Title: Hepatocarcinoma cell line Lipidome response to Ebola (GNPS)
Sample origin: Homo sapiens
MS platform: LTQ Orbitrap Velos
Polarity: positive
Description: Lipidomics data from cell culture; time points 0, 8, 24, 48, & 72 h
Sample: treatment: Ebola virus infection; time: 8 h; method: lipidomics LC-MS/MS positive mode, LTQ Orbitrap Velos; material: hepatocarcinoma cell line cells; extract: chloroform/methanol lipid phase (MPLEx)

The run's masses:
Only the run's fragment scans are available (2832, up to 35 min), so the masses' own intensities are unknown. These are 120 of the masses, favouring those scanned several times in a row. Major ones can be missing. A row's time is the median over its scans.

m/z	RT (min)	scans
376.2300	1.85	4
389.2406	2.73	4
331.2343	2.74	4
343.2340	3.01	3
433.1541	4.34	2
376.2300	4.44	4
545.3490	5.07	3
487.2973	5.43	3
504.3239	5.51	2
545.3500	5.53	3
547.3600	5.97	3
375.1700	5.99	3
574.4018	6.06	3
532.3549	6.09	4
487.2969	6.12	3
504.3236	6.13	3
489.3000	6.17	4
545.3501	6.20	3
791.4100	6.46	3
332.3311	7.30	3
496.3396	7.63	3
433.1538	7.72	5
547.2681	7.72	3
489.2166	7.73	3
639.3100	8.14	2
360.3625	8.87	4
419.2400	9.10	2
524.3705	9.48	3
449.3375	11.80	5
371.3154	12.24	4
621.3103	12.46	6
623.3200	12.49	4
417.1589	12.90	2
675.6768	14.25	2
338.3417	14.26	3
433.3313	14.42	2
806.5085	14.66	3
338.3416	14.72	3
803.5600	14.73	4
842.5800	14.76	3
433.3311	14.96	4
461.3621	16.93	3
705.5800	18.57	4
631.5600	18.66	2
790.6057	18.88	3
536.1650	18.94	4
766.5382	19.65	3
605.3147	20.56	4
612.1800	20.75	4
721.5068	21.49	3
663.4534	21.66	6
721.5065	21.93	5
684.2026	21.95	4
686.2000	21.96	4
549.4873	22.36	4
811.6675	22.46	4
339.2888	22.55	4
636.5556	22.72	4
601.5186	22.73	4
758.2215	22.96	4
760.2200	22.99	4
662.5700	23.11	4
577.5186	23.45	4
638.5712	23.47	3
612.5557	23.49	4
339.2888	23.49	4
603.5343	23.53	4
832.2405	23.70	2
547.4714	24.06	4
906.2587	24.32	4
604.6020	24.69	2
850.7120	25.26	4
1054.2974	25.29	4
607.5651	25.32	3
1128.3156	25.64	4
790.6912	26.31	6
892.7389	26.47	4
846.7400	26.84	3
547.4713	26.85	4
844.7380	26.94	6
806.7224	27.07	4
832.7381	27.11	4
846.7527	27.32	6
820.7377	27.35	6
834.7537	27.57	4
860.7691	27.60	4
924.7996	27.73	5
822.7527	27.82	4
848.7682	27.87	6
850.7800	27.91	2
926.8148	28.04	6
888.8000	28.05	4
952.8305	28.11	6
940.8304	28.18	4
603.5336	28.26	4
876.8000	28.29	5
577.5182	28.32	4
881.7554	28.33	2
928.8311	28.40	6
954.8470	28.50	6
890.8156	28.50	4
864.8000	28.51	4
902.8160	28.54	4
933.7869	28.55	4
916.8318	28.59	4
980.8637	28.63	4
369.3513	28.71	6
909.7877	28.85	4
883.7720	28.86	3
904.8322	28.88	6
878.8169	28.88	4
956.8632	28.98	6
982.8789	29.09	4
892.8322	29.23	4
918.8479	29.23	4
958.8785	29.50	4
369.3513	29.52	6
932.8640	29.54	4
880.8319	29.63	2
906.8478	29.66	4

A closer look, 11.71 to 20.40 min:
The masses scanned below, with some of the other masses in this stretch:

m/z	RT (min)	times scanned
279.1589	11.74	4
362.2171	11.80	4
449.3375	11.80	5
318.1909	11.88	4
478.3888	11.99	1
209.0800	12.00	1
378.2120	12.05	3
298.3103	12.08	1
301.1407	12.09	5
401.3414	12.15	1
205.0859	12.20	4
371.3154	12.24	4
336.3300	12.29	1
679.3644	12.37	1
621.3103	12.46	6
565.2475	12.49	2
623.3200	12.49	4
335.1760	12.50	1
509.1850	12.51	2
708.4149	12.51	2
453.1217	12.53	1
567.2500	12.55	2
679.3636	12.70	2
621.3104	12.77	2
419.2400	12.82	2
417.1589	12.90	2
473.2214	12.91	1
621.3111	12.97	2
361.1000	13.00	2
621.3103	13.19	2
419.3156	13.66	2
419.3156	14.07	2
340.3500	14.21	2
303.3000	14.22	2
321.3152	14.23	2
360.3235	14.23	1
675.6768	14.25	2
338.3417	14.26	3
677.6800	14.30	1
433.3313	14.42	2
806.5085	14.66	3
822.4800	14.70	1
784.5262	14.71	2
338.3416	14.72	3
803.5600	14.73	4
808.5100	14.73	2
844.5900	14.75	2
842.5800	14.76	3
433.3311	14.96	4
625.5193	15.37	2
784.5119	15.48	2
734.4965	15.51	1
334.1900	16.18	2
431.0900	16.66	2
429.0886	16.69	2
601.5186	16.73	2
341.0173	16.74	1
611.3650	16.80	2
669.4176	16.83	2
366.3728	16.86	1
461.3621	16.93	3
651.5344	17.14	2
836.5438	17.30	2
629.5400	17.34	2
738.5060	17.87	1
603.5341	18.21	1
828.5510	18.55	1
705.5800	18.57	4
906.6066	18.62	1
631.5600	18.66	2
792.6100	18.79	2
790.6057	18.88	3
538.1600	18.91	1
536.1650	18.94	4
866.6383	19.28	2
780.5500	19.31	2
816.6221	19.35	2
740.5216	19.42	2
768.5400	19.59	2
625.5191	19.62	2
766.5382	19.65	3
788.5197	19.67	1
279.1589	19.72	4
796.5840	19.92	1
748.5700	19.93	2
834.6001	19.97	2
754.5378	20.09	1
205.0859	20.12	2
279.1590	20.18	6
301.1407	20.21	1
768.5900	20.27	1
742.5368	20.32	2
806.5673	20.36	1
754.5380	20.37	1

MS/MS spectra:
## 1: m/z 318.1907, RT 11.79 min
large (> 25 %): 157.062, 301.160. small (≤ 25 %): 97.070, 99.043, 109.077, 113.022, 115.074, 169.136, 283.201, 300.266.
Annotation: Ion formula probably C15H28NO6+. This scan alone may not settle the call.

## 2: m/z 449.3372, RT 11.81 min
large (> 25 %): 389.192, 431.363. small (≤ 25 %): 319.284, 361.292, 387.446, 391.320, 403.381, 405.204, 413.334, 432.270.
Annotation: Ion formula probably C26H45N2O4+. This scan alone may not settle the call. Some main peaks are unassigned, so the spectrum may be mixed.

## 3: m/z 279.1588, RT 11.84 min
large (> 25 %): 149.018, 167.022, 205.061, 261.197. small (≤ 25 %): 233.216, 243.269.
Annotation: Ion formula C16H23O4+; adduct and structure open. This scan alone may not settle the call. Some main peaks are unassigned, so the spectrum may be mixed.

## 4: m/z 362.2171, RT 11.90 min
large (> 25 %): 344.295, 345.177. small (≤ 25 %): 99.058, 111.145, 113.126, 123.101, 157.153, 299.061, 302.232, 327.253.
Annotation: Ion formula C17H32NO7+; adduct and structure open. This scan alone may not settle the call.

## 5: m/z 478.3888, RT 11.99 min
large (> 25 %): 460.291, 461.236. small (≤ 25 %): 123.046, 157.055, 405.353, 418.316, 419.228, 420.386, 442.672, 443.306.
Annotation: Ion formula probably C29H52NO4+. This scan alone may not settle the call. Some main peaks are unassigned, so the spectrum may be mixed.

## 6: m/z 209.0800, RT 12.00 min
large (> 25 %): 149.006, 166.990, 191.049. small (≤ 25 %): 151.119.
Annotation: Ion formula probably C11H13O4+. This scan alone may not settle the call. Some main peaks are unassigned, so the spectrum may be mixed.

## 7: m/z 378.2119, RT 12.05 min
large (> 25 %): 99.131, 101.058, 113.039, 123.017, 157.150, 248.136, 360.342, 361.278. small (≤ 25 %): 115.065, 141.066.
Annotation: Low-mass fragments fit 141.066 C6H9N2O2+, 113.039 C9H5+.

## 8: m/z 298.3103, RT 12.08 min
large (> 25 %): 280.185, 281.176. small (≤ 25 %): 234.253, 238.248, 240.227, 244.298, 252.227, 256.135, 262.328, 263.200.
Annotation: Ion formula probably C19H40NO+.

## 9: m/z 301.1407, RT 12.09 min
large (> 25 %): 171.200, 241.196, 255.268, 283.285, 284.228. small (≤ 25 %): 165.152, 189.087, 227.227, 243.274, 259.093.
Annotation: Ion formula C16H22NaO4+; adduct and structure open. This scan alone may not settle the call. Some main peaks are unassigned, so the spectrum may be mixed.

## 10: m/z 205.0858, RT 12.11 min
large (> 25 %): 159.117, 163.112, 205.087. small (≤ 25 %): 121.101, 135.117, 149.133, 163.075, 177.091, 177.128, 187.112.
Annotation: Ion formula probably C12H13O3+. This scan alone may not settle the call.

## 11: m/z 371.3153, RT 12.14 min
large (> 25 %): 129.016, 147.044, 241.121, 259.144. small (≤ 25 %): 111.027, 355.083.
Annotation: Ion formula probably C22H43O4+. This scan alone may not settle the call. Some main peaks are unassigned, so the spectrum may be mixed.

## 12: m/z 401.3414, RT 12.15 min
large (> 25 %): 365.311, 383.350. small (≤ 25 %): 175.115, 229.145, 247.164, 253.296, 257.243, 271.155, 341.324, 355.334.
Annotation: Ion formula probably C27H45O2+. This scan alone may not settle the call. Some main peaks are unassigned, so the spectrum may be mixed.

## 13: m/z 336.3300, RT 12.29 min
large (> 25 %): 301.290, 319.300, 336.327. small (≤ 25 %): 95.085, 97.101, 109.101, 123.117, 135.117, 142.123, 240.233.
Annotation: Low-mass fragments fit 135.117 C10H15+, 123.117 C9H15+, 109.101 C8H13+, 97.101 C7H13+, 95.085 C7H11+.

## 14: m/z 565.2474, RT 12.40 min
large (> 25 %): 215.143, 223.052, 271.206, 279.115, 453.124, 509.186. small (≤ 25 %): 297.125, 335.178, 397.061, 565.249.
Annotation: Ion formula probably C29H43O7P2+.
Annotated peaks:
  215.143 C15H19O+
  223.052 C11H12O3P+
  271.206 C19H27O+
  279.115 C15H20O3P+
  297.125 C15H22O4P+
  335.178 C19H28O3P+
  397.061 C17H19O7P2+ (loss of C12H24)
  453.124 C21H27O7P2+ (loss of C8H16)
  509.186 C25H35O7P2+ (loss of C4H8)
  565.249 precursor

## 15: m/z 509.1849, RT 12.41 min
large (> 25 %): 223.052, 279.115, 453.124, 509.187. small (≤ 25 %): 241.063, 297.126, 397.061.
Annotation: Likely metal adduct ion.

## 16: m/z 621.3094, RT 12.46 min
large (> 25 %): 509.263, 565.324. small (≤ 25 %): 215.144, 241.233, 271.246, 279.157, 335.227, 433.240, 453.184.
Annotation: Ion formula C33H51O7P2+; adduct and structure open. This scan alone may not settle the call.

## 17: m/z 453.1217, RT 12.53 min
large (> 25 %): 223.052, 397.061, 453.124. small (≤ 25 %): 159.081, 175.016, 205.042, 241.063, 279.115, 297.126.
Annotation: Losses from the precursor: C4H8 to 397.061. Ranked ion formulas (unconfirmed): C21H27O7P2+, score 0.35.

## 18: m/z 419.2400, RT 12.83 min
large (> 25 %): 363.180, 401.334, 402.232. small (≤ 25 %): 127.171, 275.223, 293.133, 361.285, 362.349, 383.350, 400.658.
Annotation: Ion formula probably C22H36NaO6+. Some main peaks are unassigned, so the spectrum may be mixed.

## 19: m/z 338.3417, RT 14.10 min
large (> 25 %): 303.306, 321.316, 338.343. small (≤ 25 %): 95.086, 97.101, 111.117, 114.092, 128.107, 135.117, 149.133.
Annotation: [M+H]+ of FA 22:1 amide, C22H43NO; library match, given at the level the spectrum supports.
Annotated peaks:
  97.101 C7H13+
  111.117 C8H15+
  114.092 C6H12NO+
  128.107 C7H14NO+
  135.117 C10H15+
  149.133 C11H17+
  303.306 C22H39+ (loss of H2O + NH3)
  321.316 C22H41O+ (loss of NH3)
  338.343 precursor

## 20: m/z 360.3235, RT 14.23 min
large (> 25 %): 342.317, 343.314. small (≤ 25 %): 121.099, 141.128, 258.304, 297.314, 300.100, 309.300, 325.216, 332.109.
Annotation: Elutes with scan 19, and together they fit one molecule, C22H43NO, as [M+H]+ there and [M+Na]+ here. That would make the ion C22H43NNaO+.

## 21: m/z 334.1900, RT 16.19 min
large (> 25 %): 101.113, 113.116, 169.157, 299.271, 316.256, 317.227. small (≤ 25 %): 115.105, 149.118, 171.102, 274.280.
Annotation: Low-mass fragments fit 171.102 C9H15O3+, 149.118 C7H17O3+.

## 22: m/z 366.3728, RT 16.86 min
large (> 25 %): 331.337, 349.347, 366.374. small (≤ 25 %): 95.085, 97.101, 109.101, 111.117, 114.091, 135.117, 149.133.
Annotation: Ion C24H48NO+, likely [M+H]+ of C24H47NO; structure open. Likely class: Fatty Acyls.
Annotated peaks:
  95.085 C7H11+
  97.101 C7H13+
  109.101 C8H13+
  111.117 C8H15+
  114.091 C6H12NO+
  135.117 C10H15+
  149.133 C11H17+
  331.337 C24H43+ (loss of H2O + NH3)
  349.347 C24H45O+ (loss of NH3)
  366.374 precursor

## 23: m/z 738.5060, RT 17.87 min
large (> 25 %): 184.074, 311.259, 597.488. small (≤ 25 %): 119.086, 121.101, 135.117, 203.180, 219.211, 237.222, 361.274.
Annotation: Ion formula C41H73NO8P+; adduct and structure open. Likely class: Glycerophospholipids.
Annotated peaks:
  119.086 C9H11+
  121.101 C9H13+
  135.117 C10H15+
  184.074 C5H15NO4P+
  203.180 C15H23+
  219.211 C16H27+
  237.222 C16H29O+
  311.259 C19H35O3+
  361.274 C23H37O3+
  597.488 C39H65O4+ (loss of C2H8NO4P)

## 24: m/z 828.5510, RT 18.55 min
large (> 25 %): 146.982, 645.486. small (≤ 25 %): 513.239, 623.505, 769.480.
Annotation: Ion C46H80NNaO8P+, likely [M+Na]+ of C46H80NO8P; structure open. Likely class: Glycerophospholipids.
Annotated peaks:
  146.982 C2H5NaO4P+
  513.239 C27H39NaO6P+
  623.505 C41H67O4+
  769.480 C43H71NaO8P+ (loss of C3H9N)

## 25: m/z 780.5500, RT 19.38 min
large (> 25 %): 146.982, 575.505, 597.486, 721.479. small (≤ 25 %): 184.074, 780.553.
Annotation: Ion C42H80NNaO8P+, likely [M+Na]+ of C42H80NO8P; structure open. Likely class: Glycerophospholipids.
Annotated peaks:
  146.982 C2H5NaO4P+
  575.505 C37H67O4+
  721.479 C39H71NaO8P+ (loss of C3H9N)
  780.553 precursor

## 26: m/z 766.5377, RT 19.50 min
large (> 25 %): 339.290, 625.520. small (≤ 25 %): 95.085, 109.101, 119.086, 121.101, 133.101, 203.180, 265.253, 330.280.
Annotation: Lipid: PE 38:5 (C43H76NO8P, [M+H]+).
Annotated peaks:
  95.085 C7H11+
  109.101 C8H13+
  119.086 C9H11+
  121.101 C9H13+
  133.101 C10H13+
  203.180 C15H23+
  265.253 C18H33O+
  330.280 C22H36NO+
  339.290 C21H39O3+
  625.520 C41H69O4+ (loss of C2H8NO4P)

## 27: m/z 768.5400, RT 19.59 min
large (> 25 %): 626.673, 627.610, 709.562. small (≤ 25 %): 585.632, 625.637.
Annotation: Ion formula probably C43H77NO8P+. The selected precursor is its M+2 isotope peak.

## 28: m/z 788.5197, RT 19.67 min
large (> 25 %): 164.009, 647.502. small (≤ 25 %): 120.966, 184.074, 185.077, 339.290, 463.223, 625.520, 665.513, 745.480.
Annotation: Comes out with scan 26, and together they fit one molecule, C43H76NO8P, as [M+H]+ there and [M+Na]+ here. The ion is then C43H76NNaO8P+.
Annotated peaks:
  164.009 C2H8NNaO4P+
  339.290 C21H39O3+
  463.223 C23H37NaO6P+
  625.520 C41H69O4+ (loss of C2H7NNaO4P)
  745.480 C41H71NaO8P+ (loss of C2H5N)

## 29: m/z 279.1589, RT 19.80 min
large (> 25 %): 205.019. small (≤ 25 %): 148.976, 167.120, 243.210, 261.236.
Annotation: Ion formula C16H23O4+; adduct and structure open. This scan alone may not settle the call. Some main peaks are unassigned, so the spectrum may be mixed.

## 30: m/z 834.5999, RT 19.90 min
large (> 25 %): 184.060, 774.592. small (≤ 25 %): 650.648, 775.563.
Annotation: Ion C48H85NO8P+, likely [M+H]+ of C48H84NO8P; structure open. This scan alone may not settle the call.
Annotated peaks:
  184.060 C8H10NO4+
  775.563 C46H80O7P+ (loss of C2H5NO)

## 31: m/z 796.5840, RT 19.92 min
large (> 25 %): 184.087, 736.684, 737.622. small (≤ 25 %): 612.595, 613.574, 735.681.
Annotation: Ion formula probably C45H83NO8P+. This scan alone may not settle the call.

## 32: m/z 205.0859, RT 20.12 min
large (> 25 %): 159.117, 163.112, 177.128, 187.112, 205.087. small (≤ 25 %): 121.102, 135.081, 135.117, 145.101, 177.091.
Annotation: Ion formula probably C12H13O3+. The call may need more than this one scan.

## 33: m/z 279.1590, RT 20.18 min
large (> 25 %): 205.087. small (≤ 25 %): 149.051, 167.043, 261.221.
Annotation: Ion formula probably C16H23O4+.
Annotated peaks:
  205.087 C12H13O3+ (loss of C4H10O)

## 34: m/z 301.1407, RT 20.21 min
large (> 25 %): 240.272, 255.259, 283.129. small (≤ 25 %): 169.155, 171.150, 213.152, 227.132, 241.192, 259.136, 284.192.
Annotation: Ion formula C16H22NaO4+; adduct and structure open. Another ion of the same compound would help confirm this.

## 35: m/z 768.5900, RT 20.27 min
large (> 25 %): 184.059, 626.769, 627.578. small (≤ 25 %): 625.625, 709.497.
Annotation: Ion formula probably C44H83NO7P+. This scan alone may not settle the call.

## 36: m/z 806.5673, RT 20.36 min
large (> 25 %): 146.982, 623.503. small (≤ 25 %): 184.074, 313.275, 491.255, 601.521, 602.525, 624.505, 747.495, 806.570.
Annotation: Ion formula probably C44H82NNaO8P+. Likely class: Glycerophospholipids.
Annotated peaks:
  146.982 C2H5NaO4P+
  313.275 C19H37O3+
  491.255 C25H41NaO6P+
  601.521 C39H69O4+
  747.495 C41H73NaO8P+ (loss of C3H9N)
  806.570 precursor

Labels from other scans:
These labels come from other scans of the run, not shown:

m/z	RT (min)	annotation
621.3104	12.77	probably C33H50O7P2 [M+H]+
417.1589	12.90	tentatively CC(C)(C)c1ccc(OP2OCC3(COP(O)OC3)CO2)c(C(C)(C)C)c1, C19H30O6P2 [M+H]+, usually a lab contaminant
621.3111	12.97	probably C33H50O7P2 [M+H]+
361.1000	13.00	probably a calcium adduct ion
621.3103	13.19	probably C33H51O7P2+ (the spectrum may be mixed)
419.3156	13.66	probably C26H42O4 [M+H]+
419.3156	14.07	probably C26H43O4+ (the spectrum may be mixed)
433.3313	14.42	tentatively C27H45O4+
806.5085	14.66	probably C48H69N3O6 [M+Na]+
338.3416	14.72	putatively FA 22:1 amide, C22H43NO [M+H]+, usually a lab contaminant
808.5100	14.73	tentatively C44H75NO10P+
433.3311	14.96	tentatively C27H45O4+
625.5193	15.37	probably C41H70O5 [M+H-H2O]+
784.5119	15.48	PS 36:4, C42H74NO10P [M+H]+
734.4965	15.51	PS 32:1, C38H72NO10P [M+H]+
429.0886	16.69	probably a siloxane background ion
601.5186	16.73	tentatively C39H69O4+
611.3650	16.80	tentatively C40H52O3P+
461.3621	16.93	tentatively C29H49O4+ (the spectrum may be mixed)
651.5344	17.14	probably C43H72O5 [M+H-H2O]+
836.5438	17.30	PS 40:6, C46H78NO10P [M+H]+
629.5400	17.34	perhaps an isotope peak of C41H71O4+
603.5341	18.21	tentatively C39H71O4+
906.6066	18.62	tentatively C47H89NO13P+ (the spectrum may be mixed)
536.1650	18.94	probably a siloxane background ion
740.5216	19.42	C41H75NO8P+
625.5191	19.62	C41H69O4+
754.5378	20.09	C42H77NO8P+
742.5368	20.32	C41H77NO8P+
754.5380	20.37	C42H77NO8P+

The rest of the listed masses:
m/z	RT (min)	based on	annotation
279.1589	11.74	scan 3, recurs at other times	probably C16H23O4+ (the spectrum may be mixed) (perhaps background, or a peak's tail)
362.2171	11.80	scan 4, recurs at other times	probably C17H32NO7+ (perhaps background, or a peak's tail)
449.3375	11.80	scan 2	tentatively C26H45N2O4+ (the spectrum may be mixed)
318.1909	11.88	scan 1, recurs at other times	tentatively C15H28NO6+ (perhaps background, or a peak's tail)
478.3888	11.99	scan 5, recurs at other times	tentatively C29H52NO4+ (the spectrum may be mixed) (perhaps background, or a peak's tail)
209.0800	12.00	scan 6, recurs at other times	tentatively C11H13O4+ (the spectrum may be mixed) (perhaps background, or a peak's tail)
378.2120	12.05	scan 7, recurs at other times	no label (perhaps background, or a peak's tail)
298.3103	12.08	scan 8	tentatively C19H40NO+
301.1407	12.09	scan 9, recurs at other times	probably C16H22NaO4+ (the spectrum may be mixed) (perhaps background, or a peak's tail)
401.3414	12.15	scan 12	tentatively C27H45O2+ (the spectrum may be mixed)
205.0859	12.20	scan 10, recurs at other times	tentatively C12H13O3+ (perhaps background, or a peak's tail)
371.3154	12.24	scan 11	tentatively C22H43O4+ (the spectrum may be mixed)
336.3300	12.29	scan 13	no label
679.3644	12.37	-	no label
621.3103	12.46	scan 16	probably C33H51O7P2+
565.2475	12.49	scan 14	tentatively C29H43O7P2+
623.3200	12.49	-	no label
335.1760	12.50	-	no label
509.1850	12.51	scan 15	probably a metal adduct ion
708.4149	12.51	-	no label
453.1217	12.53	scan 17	no label
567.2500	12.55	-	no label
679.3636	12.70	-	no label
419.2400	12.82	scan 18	tentatively C22H36NaO6+ (the spectrum may be mixed)
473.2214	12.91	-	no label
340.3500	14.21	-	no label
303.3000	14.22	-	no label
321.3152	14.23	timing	probably [M+H-NH3]+ of the molecule that gives 338.3417 (putatively FA 22:1 amide), usually a lab contaminant
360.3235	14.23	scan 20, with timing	probably [M+Na]+ of the molecule that gives 338.3417 (putatively FA 22:1 amide), usually a lab contaminant
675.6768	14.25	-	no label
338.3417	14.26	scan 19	putatively FA 22:1 amide, C22H43NO [M+H]+, usually a lab contaminant
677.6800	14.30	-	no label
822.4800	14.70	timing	probably [M+K]+ of the molecule that gives 806.5085 (C48H69N3O6)
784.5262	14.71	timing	probably [M+H]+ of the molecule that gives 806.5085 (C48H69N3O6)
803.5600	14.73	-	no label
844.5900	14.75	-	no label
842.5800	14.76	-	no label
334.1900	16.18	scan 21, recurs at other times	no label (perhaps background, or a peak's tail)
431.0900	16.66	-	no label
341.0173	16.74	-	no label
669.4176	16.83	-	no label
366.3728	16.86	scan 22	probably C24H47NO [M+H]+
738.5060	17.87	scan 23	C41H73NO8P+
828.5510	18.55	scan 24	probably C46H80NO8P [M+Na]+
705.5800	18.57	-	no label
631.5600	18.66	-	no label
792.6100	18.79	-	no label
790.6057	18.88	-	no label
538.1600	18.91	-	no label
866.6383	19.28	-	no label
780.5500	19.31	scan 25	probably C42H80NO8P [M+Na]+
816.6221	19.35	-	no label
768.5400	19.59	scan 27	perhaps an isotope peak of C43H77NO8P+
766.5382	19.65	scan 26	PE 38:5, C43H76NO8P [M+H]+
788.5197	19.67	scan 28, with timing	probably [M+Na]+ of the molecule that gives 766.5382 (PE 38:5)
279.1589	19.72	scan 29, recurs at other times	probably C16H23O4+ (the spectrum may be mixed) (perhaps background, or a peak's tail)
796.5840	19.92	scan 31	tentatively C45H83NO8P+
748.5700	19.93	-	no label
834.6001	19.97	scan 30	probably C48H84NO8P [M+H]+
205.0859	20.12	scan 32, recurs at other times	tentatively C12H13O3+ (perhaps background, or a peak's tail)
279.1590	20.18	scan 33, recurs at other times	tentatively C16H23O4+ (perhaps background, or a peak's tail)
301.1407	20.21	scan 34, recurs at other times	probably C16H22NaO4+ (perhaps background, or a peak's tail)
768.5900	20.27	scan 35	tentatively C44H83NO7P+
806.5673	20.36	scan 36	tentatively C44H82NNaO8P+

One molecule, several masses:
- At 14.26 min, 3 masses probably come from one molecule, putatively FA 22:1 amide (C22H43NO), usually a lab contaminant: 338.3417 [M+H]+, 360.3235 [M+Na]+ and 321.3152 [M+H-NH3]+.
- At 14.66 min, 3 masses probably come from one molecule, C48H69N3O6: 806.5085 [M+Na]+, 784.5262 [M+H]+ and 822.4800 [M+K]+.
- At 19.65 min, 2 masses probably come from one molecule, PE 38:5 (C43H76NO8P): 766.5382 [M+H]+ and 788.5197 [M+Na]+.